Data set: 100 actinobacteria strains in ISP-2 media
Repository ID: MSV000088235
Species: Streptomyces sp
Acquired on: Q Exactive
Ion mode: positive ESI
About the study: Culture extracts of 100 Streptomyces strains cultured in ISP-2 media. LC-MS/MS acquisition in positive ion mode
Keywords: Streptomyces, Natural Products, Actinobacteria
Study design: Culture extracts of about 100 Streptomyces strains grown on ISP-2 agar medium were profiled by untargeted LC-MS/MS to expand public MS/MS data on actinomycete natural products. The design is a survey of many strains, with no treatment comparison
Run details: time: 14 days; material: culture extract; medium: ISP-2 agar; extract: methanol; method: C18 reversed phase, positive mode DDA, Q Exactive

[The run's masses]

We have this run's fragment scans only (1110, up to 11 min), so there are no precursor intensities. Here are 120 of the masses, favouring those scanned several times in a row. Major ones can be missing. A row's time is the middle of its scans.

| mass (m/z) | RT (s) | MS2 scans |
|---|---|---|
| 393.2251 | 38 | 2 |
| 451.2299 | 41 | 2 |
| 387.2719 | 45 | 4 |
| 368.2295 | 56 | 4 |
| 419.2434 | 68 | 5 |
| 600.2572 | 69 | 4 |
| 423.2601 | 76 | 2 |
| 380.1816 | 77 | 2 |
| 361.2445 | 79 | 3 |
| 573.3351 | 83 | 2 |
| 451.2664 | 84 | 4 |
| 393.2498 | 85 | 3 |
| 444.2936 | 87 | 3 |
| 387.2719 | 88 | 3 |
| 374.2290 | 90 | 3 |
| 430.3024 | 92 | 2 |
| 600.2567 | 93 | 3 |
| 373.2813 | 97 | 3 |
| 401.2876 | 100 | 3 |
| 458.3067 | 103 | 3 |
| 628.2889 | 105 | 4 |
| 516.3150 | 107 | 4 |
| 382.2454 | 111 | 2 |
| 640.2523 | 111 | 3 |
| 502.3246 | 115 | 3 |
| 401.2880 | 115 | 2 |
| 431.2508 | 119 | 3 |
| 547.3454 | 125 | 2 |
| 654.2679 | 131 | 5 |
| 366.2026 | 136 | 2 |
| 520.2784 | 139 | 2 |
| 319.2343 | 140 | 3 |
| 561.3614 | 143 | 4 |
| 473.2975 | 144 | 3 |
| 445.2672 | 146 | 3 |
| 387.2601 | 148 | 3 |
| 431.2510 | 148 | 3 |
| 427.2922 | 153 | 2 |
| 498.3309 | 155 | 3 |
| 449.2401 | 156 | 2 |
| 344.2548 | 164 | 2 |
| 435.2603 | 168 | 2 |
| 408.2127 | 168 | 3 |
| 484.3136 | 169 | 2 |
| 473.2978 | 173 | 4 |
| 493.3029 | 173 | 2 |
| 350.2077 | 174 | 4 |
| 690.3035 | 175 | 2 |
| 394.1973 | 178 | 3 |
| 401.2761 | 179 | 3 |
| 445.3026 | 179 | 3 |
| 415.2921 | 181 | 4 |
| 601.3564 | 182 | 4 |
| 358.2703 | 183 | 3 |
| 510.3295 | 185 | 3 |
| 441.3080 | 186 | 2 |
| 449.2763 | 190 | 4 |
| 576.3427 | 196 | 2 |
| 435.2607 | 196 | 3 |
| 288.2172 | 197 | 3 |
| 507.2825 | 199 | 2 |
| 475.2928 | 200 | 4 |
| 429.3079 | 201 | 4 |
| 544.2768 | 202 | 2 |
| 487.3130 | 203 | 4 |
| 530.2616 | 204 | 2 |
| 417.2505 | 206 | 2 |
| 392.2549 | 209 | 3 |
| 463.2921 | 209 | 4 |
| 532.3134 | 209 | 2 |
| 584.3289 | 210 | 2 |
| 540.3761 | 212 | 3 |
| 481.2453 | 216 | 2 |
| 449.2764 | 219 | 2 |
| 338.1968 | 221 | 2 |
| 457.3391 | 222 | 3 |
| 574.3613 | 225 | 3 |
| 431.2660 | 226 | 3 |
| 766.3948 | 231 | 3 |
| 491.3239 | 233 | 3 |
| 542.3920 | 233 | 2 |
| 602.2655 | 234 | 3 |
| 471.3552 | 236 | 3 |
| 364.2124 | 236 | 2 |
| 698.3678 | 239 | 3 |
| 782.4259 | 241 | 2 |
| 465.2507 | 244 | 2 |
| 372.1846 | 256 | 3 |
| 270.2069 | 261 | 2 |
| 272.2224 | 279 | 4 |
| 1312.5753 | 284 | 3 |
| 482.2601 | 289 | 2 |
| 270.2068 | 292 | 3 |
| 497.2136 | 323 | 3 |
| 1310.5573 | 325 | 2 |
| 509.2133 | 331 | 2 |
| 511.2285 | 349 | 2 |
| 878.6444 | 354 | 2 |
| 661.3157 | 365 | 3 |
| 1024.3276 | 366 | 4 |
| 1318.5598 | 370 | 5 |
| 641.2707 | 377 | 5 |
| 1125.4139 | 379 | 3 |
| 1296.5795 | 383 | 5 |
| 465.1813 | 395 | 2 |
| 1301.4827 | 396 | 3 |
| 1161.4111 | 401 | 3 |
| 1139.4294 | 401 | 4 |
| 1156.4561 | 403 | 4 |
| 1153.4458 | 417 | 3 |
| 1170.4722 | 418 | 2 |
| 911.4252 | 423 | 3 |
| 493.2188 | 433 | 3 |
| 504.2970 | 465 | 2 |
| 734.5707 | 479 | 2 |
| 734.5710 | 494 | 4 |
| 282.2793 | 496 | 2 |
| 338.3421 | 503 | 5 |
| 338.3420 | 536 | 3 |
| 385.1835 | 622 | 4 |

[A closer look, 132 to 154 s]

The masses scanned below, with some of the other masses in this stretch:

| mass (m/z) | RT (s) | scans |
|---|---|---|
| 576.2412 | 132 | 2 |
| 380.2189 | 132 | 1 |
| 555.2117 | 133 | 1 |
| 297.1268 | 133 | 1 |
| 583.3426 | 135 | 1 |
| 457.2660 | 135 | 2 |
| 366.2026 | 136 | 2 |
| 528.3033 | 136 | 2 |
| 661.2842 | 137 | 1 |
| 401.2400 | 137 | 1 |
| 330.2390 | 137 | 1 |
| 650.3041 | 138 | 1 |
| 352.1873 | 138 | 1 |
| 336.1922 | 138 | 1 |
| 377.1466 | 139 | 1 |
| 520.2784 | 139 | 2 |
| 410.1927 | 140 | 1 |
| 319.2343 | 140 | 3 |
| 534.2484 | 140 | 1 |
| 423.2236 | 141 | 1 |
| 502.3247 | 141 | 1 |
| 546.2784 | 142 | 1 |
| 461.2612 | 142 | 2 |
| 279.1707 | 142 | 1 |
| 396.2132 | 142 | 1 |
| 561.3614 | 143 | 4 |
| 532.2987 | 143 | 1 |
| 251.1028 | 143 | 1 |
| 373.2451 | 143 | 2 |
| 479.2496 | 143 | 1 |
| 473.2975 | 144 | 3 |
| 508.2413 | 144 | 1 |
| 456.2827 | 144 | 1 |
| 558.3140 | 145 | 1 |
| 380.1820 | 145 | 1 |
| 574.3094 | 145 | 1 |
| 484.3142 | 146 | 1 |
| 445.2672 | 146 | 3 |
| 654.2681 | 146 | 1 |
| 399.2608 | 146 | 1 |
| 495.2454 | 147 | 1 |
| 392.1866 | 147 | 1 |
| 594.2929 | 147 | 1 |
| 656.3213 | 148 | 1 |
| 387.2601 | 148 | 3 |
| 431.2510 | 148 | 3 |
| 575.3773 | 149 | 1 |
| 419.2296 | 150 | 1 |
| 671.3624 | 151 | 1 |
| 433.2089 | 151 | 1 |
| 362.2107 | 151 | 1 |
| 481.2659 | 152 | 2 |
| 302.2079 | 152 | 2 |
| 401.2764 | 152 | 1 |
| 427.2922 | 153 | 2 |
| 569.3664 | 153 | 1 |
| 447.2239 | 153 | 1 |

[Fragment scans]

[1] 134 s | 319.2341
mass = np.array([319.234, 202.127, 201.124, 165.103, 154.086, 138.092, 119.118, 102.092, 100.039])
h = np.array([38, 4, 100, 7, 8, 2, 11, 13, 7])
C14H31N4O4+; most likely C14H30N4O4 as [M+H]+. No structure assigned.
Annotated peaks: 100.039: C4H6NO2+; 102.092: C5H12NO+; 119.118: C5H15N2O+; 154.086: C8H12NO2+; 165.103: C9H13N2O+; 201.124: C9H17N2O3+; 319.234: C14H31N4O4+ (precursor)
Ranked candidates for C14H30N4O4 [M+H]+: NCCCCCN(O)C(=O)CCC(=O)NCCCCCNO (in silico), p=0.17; NCCCCCN(O)C(=O)CCC(=O)N(O)CCCCCN (in silico), p=0.04; not listed, p=0.79

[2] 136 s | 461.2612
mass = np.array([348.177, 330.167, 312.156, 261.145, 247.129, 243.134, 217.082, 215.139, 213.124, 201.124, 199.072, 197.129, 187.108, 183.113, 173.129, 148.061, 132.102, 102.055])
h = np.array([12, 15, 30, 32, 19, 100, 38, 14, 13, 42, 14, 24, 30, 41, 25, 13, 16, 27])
C20H37N4O8+; most likely C20H36N4O8 as [M+H]+. No structure assigned.
Annotated peaks: 102.055: C4H8NO2+; 132.102: C6H14NO2+; 148.061: C5H10NO4+; 173.129: C8H17N2O2+; 183.113: C9H15N2O2+; 187.108: C8H15N2O3+; 197.129: C10H17N2O2+; 199.072: C8H11N2O4+; 201.124: C9H17N2O3+; 213.124: C10H17N2O3+; 215.139: C10H19N2O3+; 217.082: C8H13N2O5+; 243.134: C11H19N2O4+; 247.129: C10H19N2O5+; 261.145: C11H21N2O5+; 312.156: C14H22N3O5+; 330.167: C14H24N3O6+; 348.177: C14H26N3O7+

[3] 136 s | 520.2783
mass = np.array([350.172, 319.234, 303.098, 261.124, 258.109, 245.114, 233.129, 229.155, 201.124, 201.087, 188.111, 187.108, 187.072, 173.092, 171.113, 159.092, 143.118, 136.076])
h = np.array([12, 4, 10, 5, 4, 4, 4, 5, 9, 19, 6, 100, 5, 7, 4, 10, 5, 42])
By mass alone: 173.092 C7H13N2O3+, 159.092 C10H11N2+, 136.076 C8H10NO+. Formula: undetermined. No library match.

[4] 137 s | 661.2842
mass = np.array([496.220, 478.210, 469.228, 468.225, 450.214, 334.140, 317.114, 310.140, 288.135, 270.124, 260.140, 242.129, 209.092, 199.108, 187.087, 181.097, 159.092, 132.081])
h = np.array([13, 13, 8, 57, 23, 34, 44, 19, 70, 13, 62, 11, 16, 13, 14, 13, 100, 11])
C30H41N6O11+; most likely C30H40N6O11 as [M+H]+. No structure assigned.
Annotated peaks: 132.081: C9H10N+; 159.092: C10H11N2+; 181.097: C9H13N2O2+; 187.087: C11H11N2O+; 199.108: C9H15N2O3+; 209.092: C10H13N2O3+; 242.129: C14H16N3O+; 260.140: C14H18N3O2+; 270.124: C15H16N3O2+; 288.135: C15H18N3O3+; 310.140: C14H20N3O5+; 317.114: C16H17N2O5+; 334.140: C16H20N3O5+; 468.225: C24H30N5O5+; 478.210: C25H28N5O5+

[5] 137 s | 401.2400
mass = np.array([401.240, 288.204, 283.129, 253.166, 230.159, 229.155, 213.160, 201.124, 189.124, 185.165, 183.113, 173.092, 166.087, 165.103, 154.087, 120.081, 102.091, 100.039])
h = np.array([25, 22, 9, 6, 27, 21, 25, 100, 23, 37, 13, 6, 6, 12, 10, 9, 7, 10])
The ion at 201.124 would be the monomer if this is a proton-bound dimer. By mass alone: 173.092 C7H13N2O3+, 166.087 C9H12NO2+, 165.103 C9H13N2O+, 154.087 C8H12NO2+, 120.081 C8H10N+, 102.091 C5H12NO+, 100.039 C4H6NO2+. Candidate ion formulas, none certain: C18H33N4O6+, score 0.29. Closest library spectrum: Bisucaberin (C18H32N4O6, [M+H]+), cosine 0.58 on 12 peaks; too weak to name it.

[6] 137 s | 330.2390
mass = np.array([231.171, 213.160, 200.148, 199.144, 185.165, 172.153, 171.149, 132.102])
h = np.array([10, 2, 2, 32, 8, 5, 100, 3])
C16H32N3O4+; most likely C16H31N3O4 as [M+H]+. No structure assigned.
Annotated peaks: 171.149: C9H19N2O+; 185.165: C10H21N2O+; 199.144: C10H19N2O2+; 231.171: C11H23N2O3+
Ranked candidates for C16H31N3O4 [M+H]+: Val-Val-Ile, CCC(C)C(NC(=O)C(NC(=O)C(N)C(C)C)C(C)C)C(=O)O, p=0.25; Val-Val-Leu, CC(C)CC(NC(=O)C(NC(=O)C(N)C(C)C)C(C)C)C(=O)O, p=0.16; not listed, p=0.59

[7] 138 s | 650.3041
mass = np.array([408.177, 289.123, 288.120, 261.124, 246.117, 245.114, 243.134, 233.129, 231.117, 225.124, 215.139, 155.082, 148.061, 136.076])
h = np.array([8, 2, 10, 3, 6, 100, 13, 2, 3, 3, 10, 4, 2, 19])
C30H44N5O11+; most likely C30H43N5O11 as [M+H]+. No structure assigned.
Annotated peaks: 136.076: C8H10NO+; 155.082: C7H11N2O2+; 215.139: C10H19N2O3+; 243.134: C11H19N2O4+; 245.114: C10H17N2O5+; 288.120: C11H18N3O6+; 408.177: C19H26N3O7+
Ranked candidates for C30H43N5O11 [M+H]+: CCC(C)C(NC(=O)C(N)CCC(=O)O)C(=O)NC(Cc1ccc(O)cc1)C(=O)N1CCCC1C(=O)NC(CCC(=O)O)C(=O)O (in silico), p=0.09; CC(C)CC(NC(=O)C(N)CCC(=O)O)C(=O)NC(Cc1ccc(O)cc1)C(=O)N1CCCC1C(=O)NC(CCC(=O)O)C(=O)O (in silico), p=0.04; not listed, p=0.87

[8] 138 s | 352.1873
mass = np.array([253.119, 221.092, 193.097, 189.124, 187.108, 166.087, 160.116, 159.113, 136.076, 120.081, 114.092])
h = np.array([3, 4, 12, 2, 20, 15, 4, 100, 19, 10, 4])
C17H26N3O5+; most likely C17H25N3O5 as [M+H]+. No structure assigned.
Annotated peaks: 120.081: C8H10N+; 136.076: C8H10NO+; 159.113: C7H15N2O2+; 166.087: C9H12NO2+; 187.108: C8H15N2O3+; 193.097: C10H13N2O2+
Ranked candidates for C17H25N3O5 [M+H]+: Ser-Val-Phe, CC(C)C(NC(=O)C(N)CO)C(=O)NC(Cc1ccccc1)C(=O)O, p=0.24; Val-Ser-Phe, CC(C)C(N)C(=O)NC(CO)C(=O)NC(Cc1ccccc1)C(=O)O, p=0.04; not listed, p=0.72

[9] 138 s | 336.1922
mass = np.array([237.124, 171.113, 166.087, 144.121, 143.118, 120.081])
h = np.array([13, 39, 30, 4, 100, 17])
C17H26N3O4+; most likely C17H25N3O4 as [M+H]+. No structure assigned.
Annotated peaks: 120.081: C8H10N+; 143.118: C7H15N2O+; 166.087: C9H12NO2+; 171.113: C8H15N2O2+; 237.124: C12H17N2O3+
Ranked candidates for C17H25N3O4 [M+H]+: Gly-Leu-Phe, CC(C)CC(NC(=O)CN)C(=O)NC(Cc1ccccc1)C(=O)O, p=0.10; Leu-Gly-Phe, CC(C)CC(N)C(=O)NCC(=O)NC(Cc1ccccc1)C(=O)O, p=0.05; Val-Ala-Phe, CC(NC(=O)C(N)C(C)C)C(=O)NC(Cc1ccccc1)C(=O)O, p=0.04; not listed, p=0.81

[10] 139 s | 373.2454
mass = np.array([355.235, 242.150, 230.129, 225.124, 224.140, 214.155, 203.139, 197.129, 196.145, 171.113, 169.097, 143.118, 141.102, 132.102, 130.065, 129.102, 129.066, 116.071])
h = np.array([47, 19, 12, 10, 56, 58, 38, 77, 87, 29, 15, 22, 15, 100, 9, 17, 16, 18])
C17H33N4O5+; most likely C17H32N4O5 as [M+H]+. No structure assigned.
Annotated peaks: 116.071: C5H10NO2+; 129.066: C5H9N2O2+; 129.102: C6H13N2O+; 130.065: C9H8N+; 132.102: C6H14NO2+; 141.102: C7H13N2O+; 143.118: C7H15N2O+; 169.097: C8H13N2O2+; 171.113: C8H15N2O2+; 196.145: C10H18N3O+; 197.129: C10H17N2O2+; 203.139: C9H19N2O3+; 214.155: C10H20N3O2+; 224.140: C11H18N3O2+; 225.124: C11H17N2O3+; 242.150: C11H20N3O3+; 355.235: C17H31N4O4+

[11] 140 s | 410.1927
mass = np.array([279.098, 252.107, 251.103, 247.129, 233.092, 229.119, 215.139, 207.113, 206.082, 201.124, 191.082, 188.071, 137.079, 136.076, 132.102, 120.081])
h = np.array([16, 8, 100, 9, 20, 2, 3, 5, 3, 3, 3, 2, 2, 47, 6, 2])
C19H28N3O7+; most likely C19H27N3O7 as [M+H]+. No structure assigned. Likely class: Polypeptides.
Annotated peaks: 132.102: C6H14NO2+; 136.076: C8H10NO+; 207.113: C11H15N2O2+; 233.092: C12H13N2O3+; 247.129: C10H19N2O5+; 251.103: C12H15N2O4+; 279.098: C13H15N2O5+
Ranked candidates for C19H27N3O7 [M+H]+: Asp-Tyr-Leu, CC(C)CC(NC(=O)C(Cc1ccc(O)cc1)NC(=O)C(N)CC(=O)O)C(=O)O, p=0.27; Asp-Tyr-Ile, CCC(C)C(NC(=O)C(Cc1ccc(O)cc1)NC(=O)C(N)CC(=O)O)C(=O)O, p=0.17; not listed, p=0.56

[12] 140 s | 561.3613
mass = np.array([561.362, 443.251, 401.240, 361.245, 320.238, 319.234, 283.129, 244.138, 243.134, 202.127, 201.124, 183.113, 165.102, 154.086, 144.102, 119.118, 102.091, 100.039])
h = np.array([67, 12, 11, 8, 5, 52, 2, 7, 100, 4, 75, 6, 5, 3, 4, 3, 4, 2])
C25H48N6O8, seen as [M+H]+. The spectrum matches deferoxamine, C(CCCCN)N(O)C(=O)CCC(=O)NCCCCCN(O)C(=O)CCC(=O)NCCCCCN(O)C(C)=O (MSI level 2).
Annotated peaks: 100.039: C4H6NO2+; 102.091: C5H12NO+; 119.118: C5H15N2O+ (piece *N(O)CCCCCN); 144.102: C7H14NO2+ (piece *CCCCCN(O)C(C)=O); 154.086: C8H12NO2+; 165.102: C9H13N2O+; 183.113: C9H15N2O2+; 201.124: C9H17N2O3+; 243.134: C11H19N2O4+ (piece *C(=O)CCC(=O)NCCCCCN(O)C(C)=O); 283.129: C13H19N2O5+; 319.234: C14H31N4O4+ (piece *N(O)CCCCCNC(=O)CCC(=O)N(O)CCCCCN); 361.245: C16H33N4O5+; 401.240: C18H33N4O6+; 443.251: C20H35N4O7+; 561.362: C25H49N6O8+ (precursor)

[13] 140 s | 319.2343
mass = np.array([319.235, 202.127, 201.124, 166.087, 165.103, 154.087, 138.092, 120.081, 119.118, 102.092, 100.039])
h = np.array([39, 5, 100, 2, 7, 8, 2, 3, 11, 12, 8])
C14H31N4O4+; most likely C14H30N4O4 as [M+H]+. No structure assigned.
Annotated peaks: 100.039: C4H6NO2+; 102.092: C5H12NO+; 119.118: C5H15N2O+; 154.087: C8H12NO2+; 165.103: C9H13N2O+; 201.124: C9H17N2O3+; 319.235: C14H31N4O4+ (precursor)
Ranked candidates for C14H30N4O4 [M+H]+: NCCCCCN(O)C(=O)CCC(=O)NCCCCCNO (in silico), p=0.17; NCCCCCN(O)C(=O)CCC(=O)N(O)CCCCCN (in silico), p=0.04; not listed, p=0.79

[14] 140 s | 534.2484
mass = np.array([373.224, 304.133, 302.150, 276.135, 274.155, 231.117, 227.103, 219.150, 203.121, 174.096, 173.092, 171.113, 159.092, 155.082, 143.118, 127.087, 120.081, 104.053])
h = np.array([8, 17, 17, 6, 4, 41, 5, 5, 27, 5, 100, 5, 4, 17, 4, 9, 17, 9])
By mass alone: 173.092 C7H13N2O3+, 155.082 C7H11N2O2+, 127.087 C6H11N2O+, 120.081 C8H10N+. Candidate ion formulas, none certain: C23H40N3O9S+, score 0.26. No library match.

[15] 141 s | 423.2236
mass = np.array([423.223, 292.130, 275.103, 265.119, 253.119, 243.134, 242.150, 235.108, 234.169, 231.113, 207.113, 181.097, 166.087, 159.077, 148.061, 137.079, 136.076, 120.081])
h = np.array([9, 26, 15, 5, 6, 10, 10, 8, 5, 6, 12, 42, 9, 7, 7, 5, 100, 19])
Tentatively Tyr-Gln-Leu, CC(C)CC(NC(=O)C(CCC(N)=O)NC(=O)C(N)Cc1ccc(O)cc1)C(=O)O or a related isomer (C20H30N4O6, [M+H]+).
Annotated peaks: 120.081: C8H10N+; 136.076: C8H10NO+; 148.061: C5H10NO4+; 159.077: C6H11N2O3+; 166.087: C9H12NO2+; 181.097: C9H13N2O2+; 207.113: C11H15N2O2+; 231.113: C13H15N2O2+; 235.108: C12H15N2O3+; 242.150: C11H20N3O3+; 243.134: C11H19N2O4+; 253.119: C12H17N2O4+; 265.119: C13H17N2O4+; 275.103: C14H15N2O4+; 292.130: C14H18N3O4+; 423.223: C20H31N4O6+ (precursor)
Ranked candidates for C20H30N4O6 [M+H]+: Tyr-Gln-Leu, CC(C)CC(NC(=O)C(CCC(N)=O)NC(=O)C(N)Cc1ccc(O)cc1)C(=O)O, p=0.34; Tyr-Gln-Ile, CCC(C)C(NC(=O)C(CCC(N)=O)NC(=O)C(N)Cc1ccc(O)cc1)C(=O)O, p=0.11; not listed, p=0.55

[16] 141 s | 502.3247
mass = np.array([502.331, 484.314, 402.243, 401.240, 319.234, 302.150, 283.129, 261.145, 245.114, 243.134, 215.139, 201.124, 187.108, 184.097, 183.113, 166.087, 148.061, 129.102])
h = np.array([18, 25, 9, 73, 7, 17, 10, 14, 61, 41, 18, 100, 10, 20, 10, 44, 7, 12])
Tentatively NCCCCCN(O)C(=O)CCC(=O)NCCCCCN(O)C(=O)CCC(=O)NCCCCC=O or a related isomer (C23H43N5O7, [M+H]+).
Annotated peaks: 129.102: C6H13N2O+; 148.061: C5H10NO4+; 166.087: C9H12NO2+; 183.113: C9H15N2O2+; 184.097: C9H14NO3+; 187.108: C8H15N2O3+; 201.124: C9H17N2O3+; 215.139: C10H19N2O3+; 243.134: C11H19N2O4+; 245.114: C10H17N2O5+; 261.145: C11H21N2O5+; 283.129: C13H19N2O5+; 319.234: C14H31N4O4+; 401.240: C18H33N4O6+; 484.314: C23H42N5O6+
Ranked candidates for C23H43N5O7 [M+H]+: NCCCCCN(O)C(=O)CCC(=O)NCCCCCN(O)C(=O)CCC(=O)NCCCCC=O, p=0.29; not listed, p=0.71

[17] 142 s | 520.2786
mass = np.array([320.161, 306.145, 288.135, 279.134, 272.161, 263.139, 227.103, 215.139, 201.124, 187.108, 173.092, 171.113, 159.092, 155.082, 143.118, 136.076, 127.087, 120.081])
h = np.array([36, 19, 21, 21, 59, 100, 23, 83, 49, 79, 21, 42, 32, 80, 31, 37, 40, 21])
By mass alone: 173.092 C7H13N2O3+, 171.113 C8H15N2O2+, 159.092 C10H11N2+, 155.082 C7H11N2O2+, 143.118 C7H15N2O+, 136.076 C8H10NO+, 127.087 C6H11N2O+, 120.081 C8H10N+. Candidate ion formulas, none certain: C28H39N3NaO5+, score 0.08. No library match.

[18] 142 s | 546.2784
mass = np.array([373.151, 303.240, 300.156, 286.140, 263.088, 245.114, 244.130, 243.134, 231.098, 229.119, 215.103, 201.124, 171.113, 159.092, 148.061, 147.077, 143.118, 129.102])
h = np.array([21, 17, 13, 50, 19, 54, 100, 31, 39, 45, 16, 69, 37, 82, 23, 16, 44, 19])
By mass alone: 171.113 C8H15N2O2+, 159.092 C10H11N2+, 148.061 C5H10NO4+, 147.077 C5H11N2O3+, 143.118 C7H15N2O+, 129.102 C6H13N2O+. Candidate ion formulas, none certain: C23H40N5O10+, score 0.14. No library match.

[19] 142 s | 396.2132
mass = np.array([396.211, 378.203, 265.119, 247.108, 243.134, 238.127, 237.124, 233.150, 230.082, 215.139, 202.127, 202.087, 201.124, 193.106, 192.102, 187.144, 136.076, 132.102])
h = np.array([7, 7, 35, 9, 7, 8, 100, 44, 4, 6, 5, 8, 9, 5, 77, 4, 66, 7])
Tentatively Tyr-Leu-Thr, CC(C)CC(NC(=O)C(N)Cc1ccc(O)cc1)C(=O)NC(C(=O)O)C(C)O or a related isomer (C19H29N3O6, [M+H]+).
Annotated peaks: 132.102: C6H14NO2+; 136.076: C8H10NO+; 187.144: C9H19N2O2+; 192.102: C11H14NO2+; 201.124: C9H17N2O3+; 202.087: C12H12NO2+; 215.139: C10H19N2O3+; 233.150: C10H21N2O4+; 237.124: C12H17N2O3+; 243.134: C11H19N2O4+; 247.108: C13H15N2O3+; 265.119: C13H17N2O4+; 378.203: C19H28N3O5+; 396.211: C19H30N3O6+ (precursor)

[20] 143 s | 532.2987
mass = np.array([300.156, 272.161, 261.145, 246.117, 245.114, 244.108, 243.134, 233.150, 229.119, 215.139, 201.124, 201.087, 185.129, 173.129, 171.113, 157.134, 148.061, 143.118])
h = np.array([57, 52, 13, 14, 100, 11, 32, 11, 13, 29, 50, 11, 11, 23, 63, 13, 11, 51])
C23H42N5O9+; most likely C23H41N5O9 as [M+H]+. No structure assigned.
Annotated peaks: 143.118: C7H15N2O+; 148.061: C5H10NO4+; 157.134: C8H17N2O+; 171.113: C8H15N2O2+; 173.129: C8H17N2O2+; 185.129: C9H17N2O2+; 201.087: C8H13N2O4+; 201.124: C9H17N2O3+; 215.139: C10H19N2O3+; 229.119: C10H17N2O4+; 233.150: C10H21N2O4+; 243.134: C11H19N2O4+; 244.108: C13H14N3O2+; 245.114: C10H17N2O5+; 261.145: C11H21N2O5+; 272.161: C12H22N3O4+; 300.156: C13H22N3O5+

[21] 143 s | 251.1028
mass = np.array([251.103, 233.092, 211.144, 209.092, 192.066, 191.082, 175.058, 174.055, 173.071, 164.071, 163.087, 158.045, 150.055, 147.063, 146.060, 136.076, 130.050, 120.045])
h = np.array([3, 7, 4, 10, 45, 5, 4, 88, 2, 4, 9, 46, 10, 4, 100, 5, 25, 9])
Level 3: C12H14N2O4 | [M+H]+ | CC(=O)NC(CC(=O)c1ccccc1N)C(=O)O or isomer.
Annotated peaks: 120.045: C7H6NO+; 130.050: C5H8NO3+; 136.076: C8H10NO+; 146.060: C9H8NO+; 150.055: C8H8NO2+; 158.045: C6H8NO4+; 163.087: C9H11N2O+; 164.071: C9H10NO2+; 173.071: C10H9N2O+; 174.055: C10H8NO2+; 191.082: C10H11N2O2+; 192.066: C10H10NO3+; 209.092: C10H13N2O3+; 233.092: C12H13N2O3+; 251.103: C12H15N2O4+ (precursor)

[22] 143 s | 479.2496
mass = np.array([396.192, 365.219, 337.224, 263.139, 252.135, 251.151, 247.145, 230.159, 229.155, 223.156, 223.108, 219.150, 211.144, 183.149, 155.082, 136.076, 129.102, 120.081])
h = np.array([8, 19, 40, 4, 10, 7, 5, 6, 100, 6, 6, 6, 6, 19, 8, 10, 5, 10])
By mass alone: 155.082 C7H11N2O2+, 136.076 C8H10NO+, 120.081 C8H10N+. Formula: undetermined. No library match.

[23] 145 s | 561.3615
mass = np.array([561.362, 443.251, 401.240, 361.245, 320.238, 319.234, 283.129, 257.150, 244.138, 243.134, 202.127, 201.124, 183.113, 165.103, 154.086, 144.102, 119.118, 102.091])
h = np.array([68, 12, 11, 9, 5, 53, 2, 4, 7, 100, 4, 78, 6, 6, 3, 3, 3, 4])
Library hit: deferoxamine; C25H48N6O8; [M+H]+; ON(CCCCCN)C(=O)CCC(=O)NCCCCCN(O)C(=O)CCC(=O)NCCCCCN(O)C(C)=O.
Annotated peaks: 102.091: C5H12NO+; 119.118: C5H15N2O+ (piece *N(O)CCCCCN); 144.102: C7H14NO2+ (piece *CCCCCN(O)C(C)=O); 154.086: C8H12NO2+; 165.103: C9H13N2O+; 183.113: C9H15N2O2+; 201.124: C9H17N2O3+; 243.134: C11H19N2O4+ (piece *C(=O)CCC(=O)NCCCCCN(O)C(C)=O); 283.129: C13H19N2O5+; 319.234: C14H31N4O4+ (piece *N(O)CCCCCNC(=O)CCC(=O)N(O)CCCCCN); 361.245: C16H33N4O5+; 401.240: C18H33N4O6+; 443.251: C20H35N4O7+; 561.362: C25H49N6O8+ (precursor)

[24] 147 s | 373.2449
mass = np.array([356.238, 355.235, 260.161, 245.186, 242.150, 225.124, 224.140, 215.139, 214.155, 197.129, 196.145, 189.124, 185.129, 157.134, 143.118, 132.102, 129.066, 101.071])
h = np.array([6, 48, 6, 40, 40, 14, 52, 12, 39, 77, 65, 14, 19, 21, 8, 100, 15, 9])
C17H33N4O5+; most likely C17H32N4O5 as [M+H]+. No structure assigned.
Annotated peaks: 101.071: C4H9N2O+; 129.066: C5H9N2O2+; 132.102: C6H14NO2+; 143.118: C7H15N2O+; 157.134: C8H17N2O+; 185.129: C9H17N2O2+; 189.124: C8H17N2O3+; 196.145: C10H18N3O+; 197.129: C10H17N2O2+; 214.155: C10H20N3O2+; 215.139: C10H19N2O3+; 224.140: C11H18N3O2+; 225.124: C11H17N2O3+; 242.150: C11H20N3O3+; 245.186: C12H25N2O3+; 260.161: C11H22N3O4+; 355.235: C17H31N4O4+

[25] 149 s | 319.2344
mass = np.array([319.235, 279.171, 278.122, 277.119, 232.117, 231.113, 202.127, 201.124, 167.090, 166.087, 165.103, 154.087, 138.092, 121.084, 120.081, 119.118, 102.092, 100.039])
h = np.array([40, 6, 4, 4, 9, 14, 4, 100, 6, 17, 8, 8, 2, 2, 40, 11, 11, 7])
C14H31N4O4+; most likely C14H30N4O4 as [M+H]+. No structure assigned. A better scan would help confirm this.
Annotated peaks: 100.039: C4H6NO2+; 102.092: C5H12NO+; 119.118: C5H15N2O+; 120.081: C8H10N+; 154.087: C8H12NO2+; 165.103: C9H13N2O+; 166.087: C9H12NO2+; 201.124: C9H17N2O3+; 319.235: C14H31N4O4+ (precursor)
Ranked candidates for C14H30N4O4 [M+H]+: NCCCCCN(O)C(=O)CCC(=O)NCCCCCNO (in silico), p=0.14; NCCCCCN(O)C(=O)CCC(=O)N(O)CCCCCN (in silico), p=0.03; not listed, p=0.83

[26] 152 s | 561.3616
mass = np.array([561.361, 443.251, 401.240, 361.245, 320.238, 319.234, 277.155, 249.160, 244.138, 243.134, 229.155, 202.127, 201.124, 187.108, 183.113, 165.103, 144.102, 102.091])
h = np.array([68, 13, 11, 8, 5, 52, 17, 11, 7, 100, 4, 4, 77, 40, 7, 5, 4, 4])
Level 3: C25H48N6O8 | [M+H]+ | deferoxamine or isomer | CC(=O)N(O)CCCCCNC(=O)CCC(=O)N(O)CCCCCNC(=O)CCC(=O)N(O)CCCCCN.
Annotated peaks: 102.091: C5H12NO+; 144.102: C7H14NO2+; 165.103: C9H13N2O+; 183.113: C9H15N2O2+; 201.124: C9H17N2O3+; 243.134: C11H19N2O4+; 319.234: C14H31N4O4+; 361.245: C16H33N4O5+; 401.240: C18H33N4O6+; 443.251: C20H35N4O7+; 561.361: C25H49N6O8+ (precursor)

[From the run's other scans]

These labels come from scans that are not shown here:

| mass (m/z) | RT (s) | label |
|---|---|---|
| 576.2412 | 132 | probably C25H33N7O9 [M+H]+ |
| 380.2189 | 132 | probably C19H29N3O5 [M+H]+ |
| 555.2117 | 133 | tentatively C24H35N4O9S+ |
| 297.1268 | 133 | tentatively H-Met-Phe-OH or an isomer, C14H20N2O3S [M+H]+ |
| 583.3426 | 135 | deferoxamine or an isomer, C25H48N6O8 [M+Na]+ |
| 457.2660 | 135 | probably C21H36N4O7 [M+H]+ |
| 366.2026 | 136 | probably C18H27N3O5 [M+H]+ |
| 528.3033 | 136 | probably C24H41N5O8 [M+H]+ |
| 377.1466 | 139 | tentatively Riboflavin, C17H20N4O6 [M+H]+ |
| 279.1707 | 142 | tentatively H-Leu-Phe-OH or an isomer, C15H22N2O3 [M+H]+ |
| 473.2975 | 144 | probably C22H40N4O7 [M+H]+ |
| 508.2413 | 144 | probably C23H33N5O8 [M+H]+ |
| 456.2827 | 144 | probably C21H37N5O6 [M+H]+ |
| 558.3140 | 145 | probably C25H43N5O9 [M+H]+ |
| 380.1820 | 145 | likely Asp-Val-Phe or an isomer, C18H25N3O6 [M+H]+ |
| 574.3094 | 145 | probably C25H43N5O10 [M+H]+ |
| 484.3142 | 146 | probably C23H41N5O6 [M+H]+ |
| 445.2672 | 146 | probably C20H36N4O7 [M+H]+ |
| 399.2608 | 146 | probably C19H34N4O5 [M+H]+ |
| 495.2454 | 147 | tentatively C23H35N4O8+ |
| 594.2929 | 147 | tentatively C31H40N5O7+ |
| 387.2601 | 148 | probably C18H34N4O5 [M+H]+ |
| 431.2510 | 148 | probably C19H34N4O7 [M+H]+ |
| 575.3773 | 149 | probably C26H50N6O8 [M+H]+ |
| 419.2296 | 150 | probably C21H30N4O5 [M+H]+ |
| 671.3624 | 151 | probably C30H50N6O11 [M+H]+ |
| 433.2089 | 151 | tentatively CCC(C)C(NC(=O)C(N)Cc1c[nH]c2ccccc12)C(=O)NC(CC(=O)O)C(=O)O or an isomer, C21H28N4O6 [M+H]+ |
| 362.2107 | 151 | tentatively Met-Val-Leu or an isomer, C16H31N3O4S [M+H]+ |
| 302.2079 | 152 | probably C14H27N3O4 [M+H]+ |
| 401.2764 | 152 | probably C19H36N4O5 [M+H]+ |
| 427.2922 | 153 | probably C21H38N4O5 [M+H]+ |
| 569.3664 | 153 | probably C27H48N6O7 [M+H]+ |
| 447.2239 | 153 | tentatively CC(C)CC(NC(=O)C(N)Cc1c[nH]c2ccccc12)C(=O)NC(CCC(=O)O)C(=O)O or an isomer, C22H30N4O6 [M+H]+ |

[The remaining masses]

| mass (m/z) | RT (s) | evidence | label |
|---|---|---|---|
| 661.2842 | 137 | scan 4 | probably C30H40N6O11 [M+H]+ |
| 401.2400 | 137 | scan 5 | unknown |
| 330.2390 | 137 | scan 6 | probably C16H31N3O4 [M+H]+ |
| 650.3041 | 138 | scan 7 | probably C30H43N5O11 [M+H]+ |
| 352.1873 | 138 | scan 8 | probably C17H25N3O5 [M+H]+ |
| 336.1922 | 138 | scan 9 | probably C17H25N3O4 [M+H]+ |
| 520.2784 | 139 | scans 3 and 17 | unknown |
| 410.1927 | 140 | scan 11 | probably C19H27N3O7 [M+H]+ |
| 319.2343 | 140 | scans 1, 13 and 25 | probably C14H30N4O4 [M+H]+ |
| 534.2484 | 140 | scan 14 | unknown |
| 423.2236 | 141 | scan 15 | tentatively Tyr-Gln-Leu or an isomer, C20H30N4O6 [M+H]+ |
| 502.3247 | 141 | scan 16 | tentatively NCCCCCN(O)C(=O)CCC(=O)NCCCCCN(O)C(=O)CCC(=O)NCCCCC=O or an isomer, C23H43N5O7 [M+H]+ |
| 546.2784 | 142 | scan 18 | unknown |
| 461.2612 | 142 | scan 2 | probably C20H36N4O8 [M+H]+ |
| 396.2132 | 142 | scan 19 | tentatively Tyr-Leu-Thr or an isomer, C19H29N3O6 [M+H]+ |
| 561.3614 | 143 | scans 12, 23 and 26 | putatively deferoxamine, C25H48N6O8 [M+H]+ |
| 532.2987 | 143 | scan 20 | probably C23H41N5O9 [M+H]+ |
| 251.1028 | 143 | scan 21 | tentatively CC(=O)NC(CC(=O)c1ccccc1N)C(=O)O or an isomer, C12H14N2O4 [M+H]+ |
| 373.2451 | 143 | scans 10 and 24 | probably C17H32N4O5 [M+H]+ |
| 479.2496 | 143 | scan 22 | unknown |
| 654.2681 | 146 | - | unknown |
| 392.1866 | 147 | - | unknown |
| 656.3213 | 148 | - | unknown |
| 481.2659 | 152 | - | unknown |